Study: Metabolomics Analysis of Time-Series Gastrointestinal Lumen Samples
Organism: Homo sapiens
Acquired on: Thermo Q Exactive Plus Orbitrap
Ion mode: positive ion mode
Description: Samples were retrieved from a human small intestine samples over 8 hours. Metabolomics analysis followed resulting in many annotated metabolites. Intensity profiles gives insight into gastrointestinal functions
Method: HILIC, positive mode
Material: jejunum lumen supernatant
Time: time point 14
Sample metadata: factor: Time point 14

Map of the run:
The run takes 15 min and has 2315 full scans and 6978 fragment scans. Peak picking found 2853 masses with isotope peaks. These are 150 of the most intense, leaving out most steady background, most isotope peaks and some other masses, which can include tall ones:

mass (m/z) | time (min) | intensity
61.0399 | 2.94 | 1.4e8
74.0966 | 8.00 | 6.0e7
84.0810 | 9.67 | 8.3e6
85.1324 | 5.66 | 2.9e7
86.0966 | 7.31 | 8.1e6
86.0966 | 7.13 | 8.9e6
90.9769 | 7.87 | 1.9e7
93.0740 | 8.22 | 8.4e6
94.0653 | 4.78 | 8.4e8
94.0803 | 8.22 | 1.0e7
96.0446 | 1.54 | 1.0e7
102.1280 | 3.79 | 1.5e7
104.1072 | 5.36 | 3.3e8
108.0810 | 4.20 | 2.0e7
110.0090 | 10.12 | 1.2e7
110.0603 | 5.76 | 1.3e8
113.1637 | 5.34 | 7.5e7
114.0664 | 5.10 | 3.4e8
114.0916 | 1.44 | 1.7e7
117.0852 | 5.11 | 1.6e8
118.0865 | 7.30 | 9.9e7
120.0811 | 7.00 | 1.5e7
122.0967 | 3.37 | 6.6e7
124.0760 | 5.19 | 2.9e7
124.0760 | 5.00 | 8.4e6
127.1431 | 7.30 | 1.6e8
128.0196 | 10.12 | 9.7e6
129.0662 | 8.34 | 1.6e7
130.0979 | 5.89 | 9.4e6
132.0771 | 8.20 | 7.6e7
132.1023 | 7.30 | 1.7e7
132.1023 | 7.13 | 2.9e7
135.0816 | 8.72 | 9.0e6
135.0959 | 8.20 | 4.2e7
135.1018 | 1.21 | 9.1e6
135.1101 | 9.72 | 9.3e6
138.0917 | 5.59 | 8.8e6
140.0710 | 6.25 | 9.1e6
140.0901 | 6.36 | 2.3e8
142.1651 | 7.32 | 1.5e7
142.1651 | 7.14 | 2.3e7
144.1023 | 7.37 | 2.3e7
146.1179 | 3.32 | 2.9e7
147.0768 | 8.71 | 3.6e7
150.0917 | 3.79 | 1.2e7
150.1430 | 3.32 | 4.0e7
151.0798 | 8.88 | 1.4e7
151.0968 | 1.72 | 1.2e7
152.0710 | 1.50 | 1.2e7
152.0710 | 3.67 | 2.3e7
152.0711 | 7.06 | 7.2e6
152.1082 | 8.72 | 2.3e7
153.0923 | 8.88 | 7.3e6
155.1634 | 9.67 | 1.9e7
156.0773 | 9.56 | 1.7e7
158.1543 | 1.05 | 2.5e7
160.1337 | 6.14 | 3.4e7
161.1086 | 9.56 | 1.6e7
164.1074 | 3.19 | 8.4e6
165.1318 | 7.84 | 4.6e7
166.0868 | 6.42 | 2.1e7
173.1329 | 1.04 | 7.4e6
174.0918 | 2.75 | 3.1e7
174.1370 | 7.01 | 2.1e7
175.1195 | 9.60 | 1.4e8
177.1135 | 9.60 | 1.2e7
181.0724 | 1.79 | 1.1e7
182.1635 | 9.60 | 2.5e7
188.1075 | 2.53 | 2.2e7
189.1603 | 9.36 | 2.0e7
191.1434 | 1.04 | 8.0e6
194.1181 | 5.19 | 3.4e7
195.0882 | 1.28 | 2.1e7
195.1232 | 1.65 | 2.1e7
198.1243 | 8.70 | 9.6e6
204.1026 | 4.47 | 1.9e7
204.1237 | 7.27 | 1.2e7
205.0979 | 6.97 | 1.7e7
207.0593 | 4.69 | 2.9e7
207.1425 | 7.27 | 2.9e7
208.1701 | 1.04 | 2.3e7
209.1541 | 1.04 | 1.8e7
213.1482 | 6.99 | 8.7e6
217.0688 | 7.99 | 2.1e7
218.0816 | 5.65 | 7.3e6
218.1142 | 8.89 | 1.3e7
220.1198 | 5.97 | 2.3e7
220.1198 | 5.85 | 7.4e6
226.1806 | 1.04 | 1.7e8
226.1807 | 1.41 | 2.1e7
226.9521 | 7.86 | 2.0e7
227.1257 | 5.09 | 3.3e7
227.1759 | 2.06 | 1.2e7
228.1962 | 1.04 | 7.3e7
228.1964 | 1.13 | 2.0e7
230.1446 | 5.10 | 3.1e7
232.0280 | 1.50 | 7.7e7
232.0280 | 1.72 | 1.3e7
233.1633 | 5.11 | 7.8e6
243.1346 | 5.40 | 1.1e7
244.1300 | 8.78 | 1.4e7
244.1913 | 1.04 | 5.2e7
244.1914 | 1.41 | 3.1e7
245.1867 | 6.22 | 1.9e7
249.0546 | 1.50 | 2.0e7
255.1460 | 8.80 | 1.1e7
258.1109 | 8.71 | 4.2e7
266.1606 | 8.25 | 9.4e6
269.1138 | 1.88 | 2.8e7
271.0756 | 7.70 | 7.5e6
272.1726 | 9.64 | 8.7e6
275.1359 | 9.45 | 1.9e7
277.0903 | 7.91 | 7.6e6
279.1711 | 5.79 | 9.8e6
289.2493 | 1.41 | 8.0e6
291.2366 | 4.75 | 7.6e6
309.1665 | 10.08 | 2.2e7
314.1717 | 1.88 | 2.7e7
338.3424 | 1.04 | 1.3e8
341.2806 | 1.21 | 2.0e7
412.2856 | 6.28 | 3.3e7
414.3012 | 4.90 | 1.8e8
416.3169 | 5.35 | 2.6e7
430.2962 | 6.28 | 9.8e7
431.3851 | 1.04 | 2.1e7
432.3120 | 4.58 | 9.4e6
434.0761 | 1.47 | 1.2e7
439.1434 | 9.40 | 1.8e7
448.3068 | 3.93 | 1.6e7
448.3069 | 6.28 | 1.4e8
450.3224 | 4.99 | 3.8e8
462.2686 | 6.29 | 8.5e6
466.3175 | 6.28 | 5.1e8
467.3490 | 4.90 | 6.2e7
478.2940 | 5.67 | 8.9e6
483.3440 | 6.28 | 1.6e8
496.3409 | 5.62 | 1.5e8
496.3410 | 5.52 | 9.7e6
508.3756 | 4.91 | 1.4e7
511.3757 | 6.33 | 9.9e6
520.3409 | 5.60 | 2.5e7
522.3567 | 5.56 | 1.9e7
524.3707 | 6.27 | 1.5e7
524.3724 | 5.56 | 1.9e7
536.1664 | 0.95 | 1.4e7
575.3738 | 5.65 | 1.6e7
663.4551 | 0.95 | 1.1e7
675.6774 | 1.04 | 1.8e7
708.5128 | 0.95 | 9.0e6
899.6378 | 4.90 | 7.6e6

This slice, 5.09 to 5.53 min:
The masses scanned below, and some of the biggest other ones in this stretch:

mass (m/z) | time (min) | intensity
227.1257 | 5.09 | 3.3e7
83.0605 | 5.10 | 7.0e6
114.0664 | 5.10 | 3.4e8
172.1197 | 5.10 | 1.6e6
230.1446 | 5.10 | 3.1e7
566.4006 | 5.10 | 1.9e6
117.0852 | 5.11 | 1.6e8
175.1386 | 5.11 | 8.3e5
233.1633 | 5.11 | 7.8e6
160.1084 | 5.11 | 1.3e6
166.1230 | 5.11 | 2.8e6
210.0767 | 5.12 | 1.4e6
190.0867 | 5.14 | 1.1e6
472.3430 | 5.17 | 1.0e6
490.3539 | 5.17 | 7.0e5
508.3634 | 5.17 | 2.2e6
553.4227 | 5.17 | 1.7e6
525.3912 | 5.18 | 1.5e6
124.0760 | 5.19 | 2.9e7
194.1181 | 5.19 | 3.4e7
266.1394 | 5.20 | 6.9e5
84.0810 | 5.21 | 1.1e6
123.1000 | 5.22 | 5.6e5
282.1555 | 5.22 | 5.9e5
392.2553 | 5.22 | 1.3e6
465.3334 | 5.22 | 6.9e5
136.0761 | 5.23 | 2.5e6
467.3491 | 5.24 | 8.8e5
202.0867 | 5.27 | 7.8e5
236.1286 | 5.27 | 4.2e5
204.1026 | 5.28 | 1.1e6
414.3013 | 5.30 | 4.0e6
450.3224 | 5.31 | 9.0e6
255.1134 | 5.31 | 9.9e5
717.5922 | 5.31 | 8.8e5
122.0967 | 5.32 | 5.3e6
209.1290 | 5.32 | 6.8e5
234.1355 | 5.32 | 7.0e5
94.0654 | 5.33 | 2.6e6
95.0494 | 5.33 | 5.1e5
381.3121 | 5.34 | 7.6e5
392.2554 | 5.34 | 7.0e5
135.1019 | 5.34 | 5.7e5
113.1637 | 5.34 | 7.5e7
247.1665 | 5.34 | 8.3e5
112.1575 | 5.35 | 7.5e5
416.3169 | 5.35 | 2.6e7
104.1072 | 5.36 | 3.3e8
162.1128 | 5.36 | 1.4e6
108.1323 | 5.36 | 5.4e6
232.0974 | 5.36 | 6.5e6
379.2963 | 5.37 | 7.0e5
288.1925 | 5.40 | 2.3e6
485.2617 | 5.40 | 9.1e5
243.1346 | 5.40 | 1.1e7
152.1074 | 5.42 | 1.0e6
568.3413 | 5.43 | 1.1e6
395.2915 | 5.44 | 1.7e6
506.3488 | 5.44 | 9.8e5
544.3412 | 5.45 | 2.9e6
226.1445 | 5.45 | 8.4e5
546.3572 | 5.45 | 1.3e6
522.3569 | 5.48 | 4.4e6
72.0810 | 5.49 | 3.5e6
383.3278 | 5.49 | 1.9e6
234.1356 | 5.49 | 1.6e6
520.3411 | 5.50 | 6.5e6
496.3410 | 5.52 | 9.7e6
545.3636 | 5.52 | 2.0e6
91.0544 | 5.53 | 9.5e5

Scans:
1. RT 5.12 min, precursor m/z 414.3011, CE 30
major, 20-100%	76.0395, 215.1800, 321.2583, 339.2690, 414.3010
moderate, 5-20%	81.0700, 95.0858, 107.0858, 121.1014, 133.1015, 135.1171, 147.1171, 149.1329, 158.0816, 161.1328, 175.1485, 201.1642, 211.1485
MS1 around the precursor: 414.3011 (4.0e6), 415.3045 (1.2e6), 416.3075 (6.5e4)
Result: Ion formula C26H40NO3+; adduct and structure open. May be an in-source fragment.
Annotated peaks: m/z 414.3010 precursor | m/z 339.2690 C24H35O+ | m/z 321.2583 C24H33+ | m/z 215.1800 C16H23+ | m/z 211.1485 C16H19+ | m/z 201.1642 C15H21+ | m/z 175.1485 C13H19+ | m/z 161.1328 C12H17+ | m/z 158.0816 C7H12NO3+ | m/z 149.1329 C11H17+ | m/z 147.1171 C11H15+ | m/z 135.1171 C10H15+ | m/z 133.1015 C10H13+ | m/z 121.1014 C9H13+ | m/z 107.0858 C8H11+ | m/z 95.0858 C7H11+ | m/z 81.0700 C6H9+ | m/z 76.0395 C2H6NO2+

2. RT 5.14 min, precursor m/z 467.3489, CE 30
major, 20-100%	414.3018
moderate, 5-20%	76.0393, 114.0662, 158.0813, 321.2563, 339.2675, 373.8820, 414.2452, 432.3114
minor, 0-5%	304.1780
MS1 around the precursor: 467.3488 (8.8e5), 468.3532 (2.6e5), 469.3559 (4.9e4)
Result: Ion C26H47N2O5+, likely [M+NH4]+ of C26H43NO5; structure open. Likely class: Steroids and steroid derivatives.
Chance of each structure for C26H43NO5 [M+NH4]+: Glycohyodeoxycholic acid, CC(CCC(=O)NCC(=O)O)C1CCC2C3CC(O)C4CC(O)CCC4(C)C3CCC12C: 0.10 | Glycoursodeoxycholic acid, CC(CCC(=O)NCC(=O)O)C1CCC2C3C(O)CC4CC(O)CCC4(C)C3CCC12C: 0.09 | glycodeoxycholic acid, CC(CCC(=O)NCC(=O)O)C1CCC2C3CCC4CC(O)CCC4(C)C3CC(O)C12C: 0.07 | something else: 0.74
Annotated peaks: m/z 432.3114 C26H42NO4+ | m/z 414.3018 C26H40NO3+ | m/z 158.0813 C7H12NO3+ | m/z 76.0393 C2H6NO2+

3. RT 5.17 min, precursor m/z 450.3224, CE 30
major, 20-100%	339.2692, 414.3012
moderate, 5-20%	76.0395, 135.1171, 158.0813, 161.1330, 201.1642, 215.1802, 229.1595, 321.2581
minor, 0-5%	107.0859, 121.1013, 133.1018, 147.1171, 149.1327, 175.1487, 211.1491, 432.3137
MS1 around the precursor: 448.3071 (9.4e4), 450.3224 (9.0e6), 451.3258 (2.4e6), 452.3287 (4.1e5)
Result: [M+H]+ of C26H43NO5: Glycoursodeoxycholic acid, CC(CCC(=O)NCC(=O)O)C1CCC2C3C(O)CC4CC(O)CCC4(C)C3CCC12C, or an isomer much like it. Likely class: Steroids and steroid derivatives.
Annotated peaks: m/z 414.3012 C26H40NO3+ | m/z 339.2692 C24H35O+ | m/z 321.2581 C24H33+ | m/z 229.1595 C16H21O+ | m/z 215.1802 C16H23+ | m/z 211.1491 C16H19+ | m/z 201.1642 C15H21+ | m/z 175.1487 C13H19+ | m/z 161.1330 C12H17+ | m/z 158.0813 C7H12NO3+ | m/z 149.1327 C11H17+ | m/z 147.1171 C11H15+ | m/z 135.1171 C10H15+ | m/z 133.1018 C10H13+ | m/z 121.1013 C9H13+ | m/z 107.0859 C8H11+ | m/z 76.0395 C2H6NO2+

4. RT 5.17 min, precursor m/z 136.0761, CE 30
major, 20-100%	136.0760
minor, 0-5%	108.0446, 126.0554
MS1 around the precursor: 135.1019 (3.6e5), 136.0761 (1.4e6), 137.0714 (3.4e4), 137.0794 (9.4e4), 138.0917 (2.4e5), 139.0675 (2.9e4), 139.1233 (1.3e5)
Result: Ion formula probably C8H10NO+. May be an in-source fragment.
Annotated peaks: m/z 136.0760 precursor | m/z 108.0446 C6H6NO+

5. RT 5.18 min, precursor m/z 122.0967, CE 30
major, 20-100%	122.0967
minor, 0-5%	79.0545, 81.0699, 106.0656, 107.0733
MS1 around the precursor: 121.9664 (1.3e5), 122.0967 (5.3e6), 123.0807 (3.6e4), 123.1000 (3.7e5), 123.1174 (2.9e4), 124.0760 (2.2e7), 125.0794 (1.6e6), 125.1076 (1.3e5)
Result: Ion formula C8H12N+; adduct and structure open.
Annotated peaks: m/z 122.0967 precursor | m/z 107.0733 C7H9N+• | m/z 106.0656 C7H8N+ | m/z 81.0699 C6H9+ | m/z 79.0545 C6H7+

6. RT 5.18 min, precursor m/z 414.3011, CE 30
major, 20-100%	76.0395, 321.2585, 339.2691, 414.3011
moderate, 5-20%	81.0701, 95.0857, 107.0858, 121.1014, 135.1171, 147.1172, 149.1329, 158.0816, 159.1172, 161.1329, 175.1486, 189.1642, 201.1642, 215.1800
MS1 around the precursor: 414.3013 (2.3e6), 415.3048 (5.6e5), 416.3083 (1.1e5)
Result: Ion formula C26H40NO3+; adduct and structure open. Likely class: Steroids and steroid derivatives. May be an in-source fragment.
Annotated peaks: m/z 414.3011 precursor | m/z 339.2691 C24H35O+ | m/z 321.2585 C24H33+ | m/z 215.1800 C16H23+ | m/z 201.1642 C15H21+ | m/z 189.1642 C14H21+ | m/z 175.1486 C13H19+ | m/z 161.1329 C12H17+ | m/z 159.1172 C12H15+ | m/z 158.0816 C7H12NO3+ | m/z 149.1329 C11H17+ | m/z 147.1172 C11H15+ | m/z 135.1171 C10H15+ | m/z 121.1014 C9H13+ | m/z 107.0858 C8H11+ | m/z 95.0857 C7H11+ | m/z 81.0701 C6H9+ | m/z 76.0395 C2H6NO2+

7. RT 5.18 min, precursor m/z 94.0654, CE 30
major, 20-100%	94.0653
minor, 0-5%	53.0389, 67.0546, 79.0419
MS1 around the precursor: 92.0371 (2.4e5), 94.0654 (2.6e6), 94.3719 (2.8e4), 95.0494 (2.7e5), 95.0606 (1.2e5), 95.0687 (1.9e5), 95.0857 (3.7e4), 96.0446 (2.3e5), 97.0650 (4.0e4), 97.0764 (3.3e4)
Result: Ion formula C6H8N+; adduct and structure open.
Annotated peaks: m/z 94.0653 precursor | m/z 79.0419 C5H5N+• | m/z 67.0546 C5H7+ | m/z 53.0389 C4H5+

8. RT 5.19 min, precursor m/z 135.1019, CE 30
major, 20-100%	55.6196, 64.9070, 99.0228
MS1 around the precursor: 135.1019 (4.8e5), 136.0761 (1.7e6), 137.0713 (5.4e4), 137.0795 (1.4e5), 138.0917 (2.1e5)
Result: Ion formula C6H15O3+; adduct and structure open. This scan alone may not settle the call. Much of the strong signal is not assigned to this ion.

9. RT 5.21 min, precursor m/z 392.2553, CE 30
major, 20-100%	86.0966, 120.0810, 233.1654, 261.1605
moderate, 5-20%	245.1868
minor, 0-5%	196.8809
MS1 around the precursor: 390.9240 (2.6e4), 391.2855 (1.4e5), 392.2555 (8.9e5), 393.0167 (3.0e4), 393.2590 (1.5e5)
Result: Tentatively Phe-Leu-Ile, CCC(C)C(NC(=O)C(CC(C)C)NC(=O)C(N)Cc1ccccc1)C(=O)O or a related isomer (C21H33N3O4, [M+H]+). Likely class: Polypeptides.
Annotated peaks: m/z 261.1605 C15H21N2O2+ | m/z 245.1868 C12H25N2O3+ | m/z 233.1654 C14H21N2O+ | m/z 120.0810 C8H10N+ | m/z 86.0966 C5H12N+

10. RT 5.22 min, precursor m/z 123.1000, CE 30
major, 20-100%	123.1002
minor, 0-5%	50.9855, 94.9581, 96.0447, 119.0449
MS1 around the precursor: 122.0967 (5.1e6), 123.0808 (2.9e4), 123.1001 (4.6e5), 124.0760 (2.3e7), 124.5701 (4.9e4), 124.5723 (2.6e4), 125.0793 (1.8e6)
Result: Ion formula C8H12N+; adduct and structure open. What was isolated is the M+1 isotope of that ion.

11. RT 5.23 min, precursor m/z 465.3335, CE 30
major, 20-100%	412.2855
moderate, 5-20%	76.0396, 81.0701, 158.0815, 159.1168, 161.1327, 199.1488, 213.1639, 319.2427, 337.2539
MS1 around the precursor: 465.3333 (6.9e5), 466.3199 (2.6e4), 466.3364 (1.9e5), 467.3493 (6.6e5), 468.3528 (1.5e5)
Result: Ion formula C26H45N2O5+; adduct and structure open.
Annotated peaks: m/z 412.2855 C26H38NO3+ | m/z 337.2539 C24H33O+ | m/z 319.2427 C24H31+ | m/z 213.1639 C16H21+ | m/z 199.1488 C15H19+ | m/z 161.1327 C12H17+ | m/z 159.1168 C12H15+ | m/z 158.0815 C7H12NO3+ | m/z 81.0701 C6H9+ | m/z 76.0396 C2H6NO2+

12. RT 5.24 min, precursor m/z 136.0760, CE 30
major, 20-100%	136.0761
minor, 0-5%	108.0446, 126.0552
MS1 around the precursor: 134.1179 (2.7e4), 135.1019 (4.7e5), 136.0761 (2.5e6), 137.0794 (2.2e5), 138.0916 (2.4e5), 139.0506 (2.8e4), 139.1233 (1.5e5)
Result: Ion formula probably C8H10NO+. May be an in-source fragment.

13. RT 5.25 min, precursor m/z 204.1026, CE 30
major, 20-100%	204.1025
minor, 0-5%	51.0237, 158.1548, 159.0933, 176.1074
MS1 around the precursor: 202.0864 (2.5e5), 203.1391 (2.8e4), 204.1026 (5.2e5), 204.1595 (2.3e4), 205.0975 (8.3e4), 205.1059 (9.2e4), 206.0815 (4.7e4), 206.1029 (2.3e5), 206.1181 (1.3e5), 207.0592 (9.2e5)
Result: Ion formula probably C12H14NO2+.
Chance of each structure for C12H13NO2 [M+H]+: 4-hydroxy-1,2,7-trimethylindole-3-carbaldehyde, Cc1ccc(O)c2c(C=O)c(C)n(C)c12: 0.13 | something else: 0.87
Annotated peaks: m/z 204.1025 precursor | m/z 176.1074 C11H14NO+ | m/z 51.0237 C4H3+

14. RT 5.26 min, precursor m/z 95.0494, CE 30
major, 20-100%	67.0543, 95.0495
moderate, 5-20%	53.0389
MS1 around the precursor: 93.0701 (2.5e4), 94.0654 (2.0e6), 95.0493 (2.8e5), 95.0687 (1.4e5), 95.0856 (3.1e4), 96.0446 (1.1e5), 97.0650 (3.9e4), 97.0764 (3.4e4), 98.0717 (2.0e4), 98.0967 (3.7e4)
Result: Ion C6H7O+, likely [M+H]+ of C6H6O; structure open.
Chance of each structure for C6H6O [M+H]+: Phenol, Oc1ccccc1: 0.41 | bicyclo[2.2.0]hex-5-en-2-one, O=C1CC2C=CC12: 0.04 | something else: 0.55
Annotated peaks: m/z 95.0495 precursor | m/z 67.0543 C5H7+ | m/z 53.0389 C4H5+

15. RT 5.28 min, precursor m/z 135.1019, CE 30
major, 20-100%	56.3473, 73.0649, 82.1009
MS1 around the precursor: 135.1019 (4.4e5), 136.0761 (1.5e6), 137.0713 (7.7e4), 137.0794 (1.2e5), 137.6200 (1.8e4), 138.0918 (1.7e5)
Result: Ion formula C6H15O3+; adduct and structure open. This scan alone may not settle the call.

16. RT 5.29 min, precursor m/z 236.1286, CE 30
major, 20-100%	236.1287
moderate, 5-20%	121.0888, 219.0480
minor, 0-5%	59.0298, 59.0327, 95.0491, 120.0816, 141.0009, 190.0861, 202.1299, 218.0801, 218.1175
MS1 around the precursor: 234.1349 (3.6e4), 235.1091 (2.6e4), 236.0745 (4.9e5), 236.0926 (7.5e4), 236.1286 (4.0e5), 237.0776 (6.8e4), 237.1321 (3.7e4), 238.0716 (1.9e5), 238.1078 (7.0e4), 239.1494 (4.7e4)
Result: Ion formula probably C13H18NO3+. This spectrum alone may not be enough to confirm it. The spectrum may be mixed.

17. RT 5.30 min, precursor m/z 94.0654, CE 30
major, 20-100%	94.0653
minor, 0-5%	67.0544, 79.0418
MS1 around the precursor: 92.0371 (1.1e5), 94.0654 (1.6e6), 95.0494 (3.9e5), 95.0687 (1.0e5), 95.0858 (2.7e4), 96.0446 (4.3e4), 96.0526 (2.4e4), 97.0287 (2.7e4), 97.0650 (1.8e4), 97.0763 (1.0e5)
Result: Ion C6H8N+, likely [M+H]+ of C6H7N; structure open.
Chance of each structure for C6H7N [M+H]+: 2-Methylpyridine, Cc1ccccn1: 0.34 | 4-Methylpyridine, Cc1ccncc1: 0.26 | 3-Methylpyridine, Cc1cccnc1: 0.22 | 3-ethylidenepyrrole, CC=C1C=CN=C1: 0.05 | something else: 0.13
Annotated peaks: m/z 94.0653 precursor | m/z 79.0418 C5H5N+• | m/z 67.0544 C5H7+

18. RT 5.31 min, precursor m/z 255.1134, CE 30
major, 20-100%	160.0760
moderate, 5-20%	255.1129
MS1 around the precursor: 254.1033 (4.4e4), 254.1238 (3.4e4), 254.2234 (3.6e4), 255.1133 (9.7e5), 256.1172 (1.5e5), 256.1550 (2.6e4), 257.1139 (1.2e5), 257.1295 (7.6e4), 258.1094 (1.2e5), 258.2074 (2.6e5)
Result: Ion formula probably C15H15N2O2+. This scan alone may not settle the call.
Annotated peaks: m/z 255.1129 precursor | m/z 160.0760 C10H10NO+

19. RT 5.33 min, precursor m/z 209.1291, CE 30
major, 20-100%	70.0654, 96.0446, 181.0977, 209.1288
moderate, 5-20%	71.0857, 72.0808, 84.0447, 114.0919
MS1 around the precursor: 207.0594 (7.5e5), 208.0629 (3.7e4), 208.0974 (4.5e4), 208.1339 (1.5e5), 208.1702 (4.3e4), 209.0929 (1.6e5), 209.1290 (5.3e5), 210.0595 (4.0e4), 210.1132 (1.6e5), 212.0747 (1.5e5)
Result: Ion formula probably C11H17N2O2+.
Annotated peaks: m/z 209.1288 precursor | m/z 181.0977 C9H13N2O2+ | m/z 114.0919 C6H12NO+ | m/z 96.0446 C5H6NO+ | m/z 84.0447 C4H6NO+ | m/z 72.0808 C4H10N+ | m/z 71.0857 C5H11+ | m/z 70.0654 C4H8N+

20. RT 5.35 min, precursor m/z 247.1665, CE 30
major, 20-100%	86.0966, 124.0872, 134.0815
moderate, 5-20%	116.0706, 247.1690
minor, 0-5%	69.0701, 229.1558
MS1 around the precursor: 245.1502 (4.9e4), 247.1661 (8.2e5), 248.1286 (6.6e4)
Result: Ion formula C11H23N2O4+; adduct and structure open. Likely class: Carboxylic acids and derivatives.
Annotated peaks: m/z 229.1558 C11H21N2O3+ | m/z 134.0815 C5H12NO3+ | m/z 116.0706 C5H10NO2+ | m/z 86.0966 C5H12N+ | m/z 69.0701 C5H9+

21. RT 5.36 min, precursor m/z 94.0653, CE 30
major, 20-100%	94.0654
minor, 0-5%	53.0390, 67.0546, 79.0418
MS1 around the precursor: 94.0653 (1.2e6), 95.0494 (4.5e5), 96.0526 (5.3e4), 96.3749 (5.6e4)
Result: Ion formula C6H8N+; adduct and structure open. Likely class: Pyridines and derivatives.
Annotated peaks: m/z 94.0654 precursor | m/z 79.0418 C5H5N+• | m/z 67.0546 C5H7+ | m/z 53.0390 C4H5+

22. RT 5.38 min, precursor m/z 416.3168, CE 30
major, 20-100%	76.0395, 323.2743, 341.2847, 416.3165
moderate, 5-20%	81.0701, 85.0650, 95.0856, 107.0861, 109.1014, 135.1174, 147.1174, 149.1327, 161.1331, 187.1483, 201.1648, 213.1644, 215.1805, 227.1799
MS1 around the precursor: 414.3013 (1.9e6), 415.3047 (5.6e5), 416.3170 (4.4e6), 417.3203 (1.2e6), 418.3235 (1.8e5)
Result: Ion formula C26H42NO3+; adduct and structure open. Likely class: Steroids and steroid derivatives.
Annotated peaks: m/z 416.3165 precursor | m/z 341.2847 C24H37O+ | m/z 323.2743 C24H35+ | m/z 227.1799 C17H23+ | m/z 215.1805 C16H23+ | m/z 213.1644 C16H21+ | m/z 201.1648 C15H21+ | m/z 187.1483 C14H19+ | m/z 161.1331 C12H17+ | m/z 149.1327 C11H17+ | m/z 147.1174 C11H15+ | m/z 135.1174 C10H15+ | m/z 109.1014 C8H13+ | m/z 107.0861 C8H11+ | m/z 95.0856 C7H11+ | m/z 85.0650 C5H9O+ | m/z 81.0701 C6H9+ | m/z 76.0395 C2H6NO2+

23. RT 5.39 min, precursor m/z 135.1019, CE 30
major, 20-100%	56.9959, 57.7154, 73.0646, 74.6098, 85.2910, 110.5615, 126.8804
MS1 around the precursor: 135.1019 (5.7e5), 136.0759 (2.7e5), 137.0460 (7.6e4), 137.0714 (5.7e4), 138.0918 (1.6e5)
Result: Ion C6H15O3+, likely [M+H]+ of C6H14O3; structure open. Much of the strong signal is not assigned to this ion.

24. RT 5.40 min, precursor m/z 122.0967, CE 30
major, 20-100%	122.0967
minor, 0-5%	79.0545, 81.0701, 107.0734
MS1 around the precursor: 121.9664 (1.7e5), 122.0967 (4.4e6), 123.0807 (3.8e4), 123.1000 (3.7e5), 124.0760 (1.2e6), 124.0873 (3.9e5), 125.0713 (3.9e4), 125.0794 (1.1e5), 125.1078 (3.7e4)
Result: Ion formula C8H12N+; adduct and structure open.
Annotated peaks: m/z 122.0967 precursor | m/z 107.0734 C7H9N+• | m/z 81.0701 C6H9+ | m/z 79.0545 C6H7+

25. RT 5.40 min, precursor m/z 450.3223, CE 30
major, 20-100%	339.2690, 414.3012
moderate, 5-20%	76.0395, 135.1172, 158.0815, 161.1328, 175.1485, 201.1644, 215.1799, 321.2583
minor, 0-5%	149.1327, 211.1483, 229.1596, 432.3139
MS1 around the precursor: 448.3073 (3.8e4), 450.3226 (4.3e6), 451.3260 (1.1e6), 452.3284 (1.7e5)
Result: Level 2: Glycoursodeoxycholic acid | C26H43NO5 | [M+H]+ | CC(CCC(=O)NCC(=O)O)C1CCC2C3C(O)CC4CC(O)CCC4(C)C3CCC12C Could also be glycodeoxycholic acid (CC(CCC(=O)NCC(=O)O)C1CCC2C3CCC4CC(O)CCC4(C)C3CC(O)C12C).
Annotated peaks: m/z 414.3012 C26H40NO3+ | m/z 339.2690 C24H35O+ | m/z 321.2583 C24H33+ | m/z 229.1596 C16H21O+ | m/z 215.1799 C16H23+ | m/z 211.1483 C16H19+ | m/z 201.1644 C15H21+ | m/z 175.1485 C13H19+ | m/z 161.1328 C12H17+ | m/z 158.0815 C7H12NO3+ | m/z 149.1327 C11H17+ | m/z 135.1172 C10H15+ | m/z 76.0395 C2H6NO2+

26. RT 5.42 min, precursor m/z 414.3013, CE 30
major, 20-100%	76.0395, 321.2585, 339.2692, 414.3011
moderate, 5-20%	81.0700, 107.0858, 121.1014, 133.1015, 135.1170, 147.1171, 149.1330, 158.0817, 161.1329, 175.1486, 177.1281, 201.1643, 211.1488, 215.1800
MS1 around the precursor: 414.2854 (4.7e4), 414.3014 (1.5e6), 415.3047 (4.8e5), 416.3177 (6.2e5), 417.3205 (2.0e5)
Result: Ion formula C26H40NO3+; adduct and structure open. Likely class: Steroids and steroid derivatives. May be an in-source fragment.
Annotated peaks: m/z 414.3011 precursor | m/z 339.2692 C24H35O+ | m/z 321.2585 C24H33+ | m/z 215.1800 C16H23+ | m/z 211.1488 C16H19+ | m/z 201.1643 C15H21+ | m/z 177.1281 C12H17O+ | m/z 175.1486 C13H19+ | m/z 161.1329 C12H17+ | m/z 158.0817 C7H12NO3+ | m/z 149.1330 C11H17+ | m/z 147.1171 C11H15+ | m/z 135.1170 C10H15+ | m/z 133.1015 C10H13+ | m/z 121.1014 C9H13+ | m/z 107.0858 C8H11+ | m/z 81.0700 C6H9+ | m/z 76.0395 C2H6NO2+

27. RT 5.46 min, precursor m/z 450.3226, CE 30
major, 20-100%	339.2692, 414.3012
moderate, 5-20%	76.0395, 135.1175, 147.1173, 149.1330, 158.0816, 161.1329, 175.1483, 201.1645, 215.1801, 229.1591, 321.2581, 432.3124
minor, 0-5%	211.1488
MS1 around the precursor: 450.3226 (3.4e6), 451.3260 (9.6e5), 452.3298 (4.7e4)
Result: [M+H]+, C26H43NO5, CC(CCC(=O)NCC(=O)O)C1CCC2C3C(O)CC4CC(O)CCC4(C)C3CCC12C, Glycoursodeoxycholic acid [level 2] The spectrum does not separate it from glycodeoxycholic acid (CC(CCC(=O)NCC(=O)O)C1CCC2C3CCC4CC(O)CCC4(C)C3CC(O)C12C).
Annotated peaks: m/z 432.3124 C26H42NO4+ | m/z 414.3012 C26H40NO3+ | m/z 339.2692 C24H35O+ | m/z 321.2581 C24H33+ | m/z 229.1591 C16H21O+ | m/z 215.1801 C16H23+ | m/z 211.1488 C16H19+ | m/z 201.1645 C15H21+ | m/z 175.1483 C13H19+ | m/z 161.1329 C12H17+ | m/z 158.0816 C7H12NO3+ | m/z 149.1330 C11H17+ | m/z 147.1173 C11H15+ | m/z 135.1175 C10H15+ | m/z 76.0395 C2H6NO2+

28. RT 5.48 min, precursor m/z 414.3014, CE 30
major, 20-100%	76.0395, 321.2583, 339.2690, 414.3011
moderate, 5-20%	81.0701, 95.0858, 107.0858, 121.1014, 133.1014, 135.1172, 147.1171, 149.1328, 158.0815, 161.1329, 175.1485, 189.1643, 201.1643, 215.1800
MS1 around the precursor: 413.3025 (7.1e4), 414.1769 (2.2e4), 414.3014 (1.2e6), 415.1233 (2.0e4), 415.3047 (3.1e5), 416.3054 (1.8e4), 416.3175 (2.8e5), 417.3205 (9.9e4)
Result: Ion formula C26H40NO3+; adduct and structure open. Likely class: Steroids and steroid derivatives. May be an in-source fragment.
Annotated peaks: m/z 414.3011 precursor | m/z 339.2690 C24H35O+ | m/z 321.2583 C24H33+ | m/z 215.1800 C16H23+ | m/z 201.1643 C15H21+ | m/z 189.1643 C14H21+ | m/z 175.1485 C13H19+ | m/z 161.1329 C12H17+ | m/z 158.0815 C7H12NO3+ | m/z 149.1328 C11H17+ | m/z 147.1171 C11H15+ | m/z 135.1172 C10H15+ | m/z 133.1014 C10H13+ | m/z 121.1014 C9H13+ | m/z 107.0858 C8H11+ | m/z 95.0858 C7H11+ | m/z 81.0701 C6H9+ | m/z 76.0395 C2H6NO2+

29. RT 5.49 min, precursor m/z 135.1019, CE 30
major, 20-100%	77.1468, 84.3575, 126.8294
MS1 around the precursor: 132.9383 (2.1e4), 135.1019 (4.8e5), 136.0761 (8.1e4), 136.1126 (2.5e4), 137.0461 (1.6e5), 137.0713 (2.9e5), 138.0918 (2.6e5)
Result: Ion formula probably C6H15O3+. This scan alone may not settle the call. Much of the strong signal is not assigned to this ion.

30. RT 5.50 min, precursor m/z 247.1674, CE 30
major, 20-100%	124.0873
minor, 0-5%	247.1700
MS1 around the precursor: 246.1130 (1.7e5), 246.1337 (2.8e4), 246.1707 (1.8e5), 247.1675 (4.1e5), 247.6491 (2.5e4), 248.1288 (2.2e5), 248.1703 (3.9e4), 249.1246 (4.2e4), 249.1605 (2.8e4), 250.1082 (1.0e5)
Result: Ion formula C12H19N6+; adduct and structure open.
Annotated peaks: m/z 247.1700 precursor | m/z 124.0873 C6H10N3+

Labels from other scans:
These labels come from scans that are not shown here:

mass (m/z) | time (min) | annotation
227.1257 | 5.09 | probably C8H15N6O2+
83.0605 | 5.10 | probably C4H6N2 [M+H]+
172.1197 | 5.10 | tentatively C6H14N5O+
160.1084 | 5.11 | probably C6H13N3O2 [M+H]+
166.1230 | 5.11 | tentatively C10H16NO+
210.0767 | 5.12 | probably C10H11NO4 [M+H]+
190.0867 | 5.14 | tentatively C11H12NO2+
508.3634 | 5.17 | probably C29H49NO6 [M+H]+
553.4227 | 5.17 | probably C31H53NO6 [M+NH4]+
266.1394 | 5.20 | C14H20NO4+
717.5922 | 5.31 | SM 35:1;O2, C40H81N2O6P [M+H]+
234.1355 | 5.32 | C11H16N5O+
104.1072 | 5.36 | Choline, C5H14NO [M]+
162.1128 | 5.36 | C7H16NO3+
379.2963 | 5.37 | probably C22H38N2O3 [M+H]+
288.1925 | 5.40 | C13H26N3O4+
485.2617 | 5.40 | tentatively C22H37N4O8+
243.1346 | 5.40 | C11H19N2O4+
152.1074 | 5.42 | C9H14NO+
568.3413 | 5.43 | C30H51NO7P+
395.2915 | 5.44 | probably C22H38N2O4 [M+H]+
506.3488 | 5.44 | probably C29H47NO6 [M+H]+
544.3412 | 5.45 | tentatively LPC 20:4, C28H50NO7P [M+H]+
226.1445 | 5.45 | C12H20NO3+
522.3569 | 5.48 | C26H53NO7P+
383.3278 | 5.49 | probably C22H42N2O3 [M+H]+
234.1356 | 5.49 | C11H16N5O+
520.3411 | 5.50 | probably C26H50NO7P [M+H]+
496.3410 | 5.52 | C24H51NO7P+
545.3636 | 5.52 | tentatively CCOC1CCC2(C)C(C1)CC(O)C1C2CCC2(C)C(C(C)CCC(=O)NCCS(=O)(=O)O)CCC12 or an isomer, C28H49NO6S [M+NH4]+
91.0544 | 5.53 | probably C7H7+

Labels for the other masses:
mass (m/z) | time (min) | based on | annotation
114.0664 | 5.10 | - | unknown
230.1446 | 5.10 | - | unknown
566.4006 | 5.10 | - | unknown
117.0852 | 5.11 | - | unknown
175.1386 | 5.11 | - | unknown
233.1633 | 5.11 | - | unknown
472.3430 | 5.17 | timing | probably [M+H-2H2O]+ of the molecule that gives 508.3634 (C29H49NO6)
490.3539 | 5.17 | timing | probably [M+H-H2O]+ of the molecule that gives 508.3634 (C29H49NO6)
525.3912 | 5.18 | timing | probably [M+NH4]+ of the molecule that gives 508.3634 (C29H49NO6)
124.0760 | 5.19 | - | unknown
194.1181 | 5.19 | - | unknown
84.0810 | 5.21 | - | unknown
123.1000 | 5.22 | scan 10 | perhaps an isotope peak of C8H12N+
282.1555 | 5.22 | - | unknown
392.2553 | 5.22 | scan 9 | tentatively Phe-Leu-Ile or an isomer, C21H33N3O4 [M+H]+
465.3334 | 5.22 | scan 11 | C26H45N2O5+
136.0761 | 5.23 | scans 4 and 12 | tentatively C8H10NO+
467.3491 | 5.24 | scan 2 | probably C26H43NO5 [M+NH4]+
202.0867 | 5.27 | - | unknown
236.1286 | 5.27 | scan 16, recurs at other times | tentatively C13H18NO3+ (the spectrum may be mixed) (perhaps background, or a peak's tail)
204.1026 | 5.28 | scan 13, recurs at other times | tentatively C12H14NO2+ (perhaps background, or a peak's tail)
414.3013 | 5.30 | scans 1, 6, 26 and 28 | C26H40NO3+
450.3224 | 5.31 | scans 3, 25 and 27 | Glycoursodeoxycholic acid or an isomer, C26H43NO5 [M+H]+
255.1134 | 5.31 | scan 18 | tentatively C15H15N2O2+
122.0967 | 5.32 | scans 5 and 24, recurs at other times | C8H12N+ (perhaps background, or a peak's tail)
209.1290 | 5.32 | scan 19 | tentatively C11H17N2O2+
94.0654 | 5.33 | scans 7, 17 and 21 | probably C6H7N [M+H]+
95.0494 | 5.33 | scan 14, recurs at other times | probably C6H6O [M+H]+ (perhaps background, or a peak's tail)
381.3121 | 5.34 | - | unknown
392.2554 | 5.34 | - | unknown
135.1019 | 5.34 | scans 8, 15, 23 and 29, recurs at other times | probably C6H14O3 [M+H]+ (the spectrum may be mixed) (perhaps background, or a peak's tail)
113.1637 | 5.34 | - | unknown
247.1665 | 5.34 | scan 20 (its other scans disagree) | C11H23N2O4+
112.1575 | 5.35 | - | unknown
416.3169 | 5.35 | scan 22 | C26H42NO3+
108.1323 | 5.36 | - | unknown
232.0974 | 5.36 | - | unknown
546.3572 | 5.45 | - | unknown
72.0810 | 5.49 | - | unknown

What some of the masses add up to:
- At 5.17 min, 4 masses probably come from one molecule, C29H49NO6: 508.3634 [M+H]+, 525.3912 [M+NH4]+, 490.3539 [M+H-H2O]+ and 472.3430 [M+H-2H2O]+.